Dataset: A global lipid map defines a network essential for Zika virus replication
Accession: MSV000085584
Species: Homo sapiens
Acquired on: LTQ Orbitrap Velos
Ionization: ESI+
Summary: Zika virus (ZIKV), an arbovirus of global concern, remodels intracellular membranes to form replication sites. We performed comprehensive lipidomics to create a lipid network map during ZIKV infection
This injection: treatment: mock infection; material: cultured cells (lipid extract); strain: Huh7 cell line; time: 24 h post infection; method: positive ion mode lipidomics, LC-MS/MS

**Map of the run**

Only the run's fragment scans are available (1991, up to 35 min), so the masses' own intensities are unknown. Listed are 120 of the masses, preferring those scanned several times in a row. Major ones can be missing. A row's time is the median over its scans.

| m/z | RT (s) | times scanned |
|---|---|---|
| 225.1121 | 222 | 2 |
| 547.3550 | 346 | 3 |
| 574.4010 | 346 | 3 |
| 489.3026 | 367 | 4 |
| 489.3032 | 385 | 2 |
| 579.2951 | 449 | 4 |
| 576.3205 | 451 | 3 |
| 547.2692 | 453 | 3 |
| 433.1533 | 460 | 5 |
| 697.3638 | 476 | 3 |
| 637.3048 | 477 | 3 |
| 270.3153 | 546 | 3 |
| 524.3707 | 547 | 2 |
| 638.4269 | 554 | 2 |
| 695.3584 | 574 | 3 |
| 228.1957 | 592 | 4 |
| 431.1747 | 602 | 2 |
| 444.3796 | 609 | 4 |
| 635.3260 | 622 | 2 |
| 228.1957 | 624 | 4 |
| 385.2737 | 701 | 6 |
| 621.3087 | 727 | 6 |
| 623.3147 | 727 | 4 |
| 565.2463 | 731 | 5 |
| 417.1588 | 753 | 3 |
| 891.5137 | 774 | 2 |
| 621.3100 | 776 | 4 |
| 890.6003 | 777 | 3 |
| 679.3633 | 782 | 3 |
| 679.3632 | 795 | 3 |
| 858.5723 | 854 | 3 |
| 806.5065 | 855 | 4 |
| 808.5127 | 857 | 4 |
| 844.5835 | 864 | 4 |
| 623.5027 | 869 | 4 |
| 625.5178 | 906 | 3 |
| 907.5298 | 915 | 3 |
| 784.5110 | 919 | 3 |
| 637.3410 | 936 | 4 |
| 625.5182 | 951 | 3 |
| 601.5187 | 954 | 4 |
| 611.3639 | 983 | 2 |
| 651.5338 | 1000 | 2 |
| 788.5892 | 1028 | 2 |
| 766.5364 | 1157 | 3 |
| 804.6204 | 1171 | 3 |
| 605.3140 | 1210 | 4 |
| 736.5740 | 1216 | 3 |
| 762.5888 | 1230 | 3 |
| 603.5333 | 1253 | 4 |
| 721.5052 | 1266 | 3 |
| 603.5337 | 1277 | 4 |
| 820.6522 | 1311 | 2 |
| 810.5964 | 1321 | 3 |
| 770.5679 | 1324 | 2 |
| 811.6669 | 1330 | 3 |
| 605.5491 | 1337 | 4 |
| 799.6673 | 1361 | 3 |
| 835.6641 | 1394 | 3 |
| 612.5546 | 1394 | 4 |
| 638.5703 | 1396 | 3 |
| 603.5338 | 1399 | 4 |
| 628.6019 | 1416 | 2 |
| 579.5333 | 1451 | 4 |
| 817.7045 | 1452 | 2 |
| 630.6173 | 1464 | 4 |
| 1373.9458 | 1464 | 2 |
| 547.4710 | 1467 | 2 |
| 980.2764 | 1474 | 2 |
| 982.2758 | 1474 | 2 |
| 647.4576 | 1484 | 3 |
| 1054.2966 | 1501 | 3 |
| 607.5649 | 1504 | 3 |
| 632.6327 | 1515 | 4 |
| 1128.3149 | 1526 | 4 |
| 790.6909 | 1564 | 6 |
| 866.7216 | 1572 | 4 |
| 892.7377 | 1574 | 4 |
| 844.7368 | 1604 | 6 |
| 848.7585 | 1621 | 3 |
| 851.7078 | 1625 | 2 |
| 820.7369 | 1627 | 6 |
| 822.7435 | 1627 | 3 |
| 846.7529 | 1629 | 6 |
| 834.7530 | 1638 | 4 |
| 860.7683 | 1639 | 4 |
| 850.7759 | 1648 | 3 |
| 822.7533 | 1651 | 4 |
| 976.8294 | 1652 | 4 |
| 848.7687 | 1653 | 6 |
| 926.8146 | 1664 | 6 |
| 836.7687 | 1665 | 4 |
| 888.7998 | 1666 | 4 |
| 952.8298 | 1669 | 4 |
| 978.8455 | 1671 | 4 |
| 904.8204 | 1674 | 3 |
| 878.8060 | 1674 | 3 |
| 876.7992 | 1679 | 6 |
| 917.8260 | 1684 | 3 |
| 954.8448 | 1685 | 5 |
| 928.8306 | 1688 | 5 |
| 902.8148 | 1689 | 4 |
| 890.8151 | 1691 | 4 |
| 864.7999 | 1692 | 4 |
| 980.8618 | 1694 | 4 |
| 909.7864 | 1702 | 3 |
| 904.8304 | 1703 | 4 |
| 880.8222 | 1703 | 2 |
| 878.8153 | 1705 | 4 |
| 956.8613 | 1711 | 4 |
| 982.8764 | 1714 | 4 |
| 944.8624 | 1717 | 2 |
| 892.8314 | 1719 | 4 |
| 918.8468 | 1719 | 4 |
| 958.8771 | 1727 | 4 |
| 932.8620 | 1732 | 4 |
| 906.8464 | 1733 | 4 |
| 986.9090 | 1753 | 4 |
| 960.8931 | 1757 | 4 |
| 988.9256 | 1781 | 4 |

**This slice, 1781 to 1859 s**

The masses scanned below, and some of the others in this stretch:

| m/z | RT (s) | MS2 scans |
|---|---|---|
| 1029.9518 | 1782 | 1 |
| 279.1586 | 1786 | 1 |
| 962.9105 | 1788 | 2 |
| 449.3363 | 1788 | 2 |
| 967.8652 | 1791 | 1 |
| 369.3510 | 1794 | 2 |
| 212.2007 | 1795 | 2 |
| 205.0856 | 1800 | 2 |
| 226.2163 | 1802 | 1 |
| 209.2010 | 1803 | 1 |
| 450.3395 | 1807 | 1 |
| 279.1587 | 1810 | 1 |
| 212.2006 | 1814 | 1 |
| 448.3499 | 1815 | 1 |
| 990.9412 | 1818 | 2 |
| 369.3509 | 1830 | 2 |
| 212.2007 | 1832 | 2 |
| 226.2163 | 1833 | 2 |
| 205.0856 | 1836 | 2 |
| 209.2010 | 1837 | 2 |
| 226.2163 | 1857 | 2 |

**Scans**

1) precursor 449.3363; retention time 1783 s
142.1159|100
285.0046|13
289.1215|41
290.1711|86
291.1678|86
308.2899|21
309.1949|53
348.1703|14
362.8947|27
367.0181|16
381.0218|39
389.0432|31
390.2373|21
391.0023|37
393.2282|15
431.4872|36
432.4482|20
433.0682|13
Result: Tentative composition C26H45N2O4+. Much of the strong signal is not assigned to this ion.

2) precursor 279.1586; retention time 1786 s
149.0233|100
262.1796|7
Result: Ion C16H23O4+, likely [M+H]+ of C16H22O4; structure open. Confidence 0.77. Likely class: Benzene and substituted derivatives.
Peaks:
149.0233 = C8H5O3+ (loss of C8H18O)
Chance of each structure for C16H22O4 [M+H]+:
Dibutyl phthalate, CCCCOC(=O)c1ccccc1C(=O)OCCCC, p=27%
Diisobutyl phthalate, CC(C)COC(=O)c1ccccc1C(=O)OCC(C)C, p=8%
Octyl hydrogen phthalate, CCCCCCCCOC(=O)c1ccccc1C(=O)O, p=6%
other, p=59%

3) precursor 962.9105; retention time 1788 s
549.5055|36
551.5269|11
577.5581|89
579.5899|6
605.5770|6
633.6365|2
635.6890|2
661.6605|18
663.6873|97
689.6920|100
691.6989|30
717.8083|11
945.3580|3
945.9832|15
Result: The ion is C61H120NO6+. This scan alone may not settle the call.

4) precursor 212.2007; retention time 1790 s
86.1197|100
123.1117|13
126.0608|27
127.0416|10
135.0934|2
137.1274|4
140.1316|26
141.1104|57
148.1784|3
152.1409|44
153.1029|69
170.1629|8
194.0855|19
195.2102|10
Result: Tentative composition C13H26NO+. This scan alone may not settle the call. Much of the strong signal is not assigned to this ion.

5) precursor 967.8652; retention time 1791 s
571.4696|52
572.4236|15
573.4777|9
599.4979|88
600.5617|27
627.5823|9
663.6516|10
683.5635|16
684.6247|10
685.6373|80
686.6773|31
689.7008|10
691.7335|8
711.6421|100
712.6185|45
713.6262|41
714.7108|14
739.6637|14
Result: The ion is C61H116NaO6+. This ion alone may not settle the call.

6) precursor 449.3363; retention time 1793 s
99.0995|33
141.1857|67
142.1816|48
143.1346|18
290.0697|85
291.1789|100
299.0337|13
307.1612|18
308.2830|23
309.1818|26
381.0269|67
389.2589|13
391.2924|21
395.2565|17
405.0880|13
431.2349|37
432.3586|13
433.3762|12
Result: Tentative composition C26H45N2O4+. This scan alone may not settle the call. Much of the strong signal is not assigned to this ion.

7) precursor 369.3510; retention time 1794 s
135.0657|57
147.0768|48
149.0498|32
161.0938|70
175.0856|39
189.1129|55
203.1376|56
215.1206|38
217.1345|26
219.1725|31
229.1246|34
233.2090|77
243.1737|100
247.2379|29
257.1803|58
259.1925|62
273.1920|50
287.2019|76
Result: The ion is C27H45+. This scan alone may not settle the call. Much of the strong signal is not assigned to this ion.

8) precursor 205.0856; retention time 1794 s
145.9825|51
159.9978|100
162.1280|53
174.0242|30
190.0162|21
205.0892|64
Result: Tentative composition C12H13O3+.

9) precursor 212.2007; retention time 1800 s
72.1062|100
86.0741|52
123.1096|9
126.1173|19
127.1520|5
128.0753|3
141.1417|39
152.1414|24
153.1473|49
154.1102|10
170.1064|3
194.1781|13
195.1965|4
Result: Tentative composition C13H26NO+. This scan alone may not settle the call. Much of the strong signal is not assigned to this ion.

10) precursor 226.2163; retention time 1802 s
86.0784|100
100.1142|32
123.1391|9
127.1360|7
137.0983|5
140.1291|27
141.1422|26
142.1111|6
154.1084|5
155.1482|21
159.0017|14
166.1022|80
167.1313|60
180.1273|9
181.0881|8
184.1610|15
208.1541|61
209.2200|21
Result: Tentative composition C14H28NO+. This scan alone may not settle the call. Much of the strong signal is not assigned to this ion.

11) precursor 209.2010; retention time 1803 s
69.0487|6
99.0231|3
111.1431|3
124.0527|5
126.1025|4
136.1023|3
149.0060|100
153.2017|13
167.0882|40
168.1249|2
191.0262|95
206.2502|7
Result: The ion is C13H25N2+. This scan alone may not settle the call. Much of the strong signal is not assigned to this ion.

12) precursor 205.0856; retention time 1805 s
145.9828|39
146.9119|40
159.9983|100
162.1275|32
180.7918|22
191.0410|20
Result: Tentative composition C12H13O3+. This scan alone may not settle the call.

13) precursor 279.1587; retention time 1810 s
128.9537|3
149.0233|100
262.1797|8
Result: Ion C16H23O4+, likely [M+H]+ of C16H22O4; structure open. Confidence 0.92. Likely class: Benzene and substituted derivatives. This scan alone may not settle the call.
Peaks:
149.0233 = C8H5O3+ (loss of C8H18O)

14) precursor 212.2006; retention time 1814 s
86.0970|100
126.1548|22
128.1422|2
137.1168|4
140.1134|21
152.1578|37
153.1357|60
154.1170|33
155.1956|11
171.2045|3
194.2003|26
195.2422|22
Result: Tentative composition C13H26NO+. Much of the strong signal is not assigned to this ion.

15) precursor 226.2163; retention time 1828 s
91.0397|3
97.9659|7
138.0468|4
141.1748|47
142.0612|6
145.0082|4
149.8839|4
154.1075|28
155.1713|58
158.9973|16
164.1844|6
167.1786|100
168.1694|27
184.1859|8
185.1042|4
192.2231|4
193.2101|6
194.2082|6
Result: Tentative composition C14H28NO+. Much of the strong signal is not assigned to this ion.

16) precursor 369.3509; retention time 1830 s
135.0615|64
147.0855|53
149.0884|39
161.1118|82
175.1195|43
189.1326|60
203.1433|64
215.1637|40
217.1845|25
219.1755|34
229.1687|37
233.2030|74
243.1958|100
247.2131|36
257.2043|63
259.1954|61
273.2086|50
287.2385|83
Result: The ion is C27H45+. This scan alone may not settle the call. Much of the strong signal is not assigned to this ion.

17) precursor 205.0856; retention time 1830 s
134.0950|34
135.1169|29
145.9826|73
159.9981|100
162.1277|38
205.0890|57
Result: Tentative composition C12H13O3+. This scan alone may not settle the call.

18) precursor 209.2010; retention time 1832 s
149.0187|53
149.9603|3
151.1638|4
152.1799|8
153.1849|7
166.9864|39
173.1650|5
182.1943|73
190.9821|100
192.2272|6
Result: The ion is C13H25N2+. This scan alone may not settle the call. Much of the strong signal is not assigned to this ion.

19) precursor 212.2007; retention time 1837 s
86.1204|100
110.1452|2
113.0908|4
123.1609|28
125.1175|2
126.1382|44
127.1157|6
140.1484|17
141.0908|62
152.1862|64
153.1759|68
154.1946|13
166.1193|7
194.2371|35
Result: Tentative composition C13H26NO+. This scan alone may not settle the call. Much of the strong signal is not assigned to this ion.

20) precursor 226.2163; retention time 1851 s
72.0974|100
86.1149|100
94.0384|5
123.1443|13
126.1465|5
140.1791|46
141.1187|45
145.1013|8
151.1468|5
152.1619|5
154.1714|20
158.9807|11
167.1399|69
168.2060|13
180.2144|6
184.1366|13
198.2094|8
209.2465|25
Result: Tentative composition C14H28NO+. This scan alone may not settle the call. Much of the strong signal is not assigned to this ion.

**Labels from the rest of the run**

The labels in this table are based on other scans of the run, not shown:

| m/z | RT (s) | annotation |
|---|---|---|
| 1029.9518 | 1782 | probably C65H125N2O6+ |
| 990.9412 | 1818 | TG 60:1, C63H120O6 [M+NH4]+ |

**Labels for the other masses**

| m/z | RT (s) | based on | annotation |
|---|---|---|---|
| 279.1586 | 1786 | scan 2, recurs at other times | probably C16H22O4 [M+H]+ (perhaps background, or a peak's tail) |
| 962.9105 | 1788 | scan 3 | probably C61H120NO6+ |
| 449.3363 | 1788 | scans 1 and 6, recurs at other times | tentatively C26H45N2O4+ (the spectrum may be mixed) (perhaps background, or a peak's tail) |
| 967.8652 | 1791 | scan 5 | probably C61H116NaO6+ |
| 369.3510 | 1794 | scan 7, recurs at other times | probably C27H45+ (the spectrum may be mixed) (perhaps background, or a peak's tail) |
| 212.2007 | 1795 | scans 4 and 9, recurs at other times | tentatively C13H26NO+ (the spectrum may be mixed) (perhaps background, or a peak's tail) |
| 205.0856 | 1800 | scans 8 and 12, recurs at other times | tentatively C12H13O3+ (perhaps background, or a peak's tail) |
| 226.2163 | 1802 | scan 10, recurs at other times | tentatively C14H28NO+ (the spectrum may be mixed) (perhaps background, or a peak's tail) |
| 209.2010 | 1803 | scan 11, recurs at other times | probably C13H25N2+ (the spectrum may be mixed) (perhaps background, or a peak's tail) |
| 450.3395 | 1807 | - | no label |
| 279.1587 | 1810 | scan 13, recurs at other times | probably C16H22O4 [M+H]+ (perhaps background, or a peak's tail) |
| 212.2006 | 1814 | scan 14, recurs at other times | tentatively C13H26NO+ (the spectrum may be mixed) (perhaps background, or a peak's tail) |
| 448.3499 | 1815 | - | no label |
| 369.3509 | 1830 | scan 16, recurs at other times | probably C27H45+ (the spectrum may be mixed) (perhaps background, or a peak's tail) |
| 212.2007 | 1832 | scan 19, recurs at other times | tentatively C13H26NO+ (the spectrum may be mixed) (perhaps background, or a peak's tail) |
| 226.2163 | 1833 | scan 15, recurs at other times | tentatively C14H28NO+ (the spectrum may be mixed) (perhaps background, or a peak's tail) |
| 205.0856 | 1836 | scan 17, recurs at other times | tentatively C12H13O3+ (perhaps background, or a peak's tail) |
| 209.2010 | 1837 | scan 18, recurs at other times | probably C13H25N2+ (the spectrum may be mixed) (perhaps background, or a peak's tail) |
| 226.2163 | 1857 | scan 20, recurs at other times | tentatively C14H28NO+ (the spectrum may be mixed) (perhaps background, or a peak's tail) |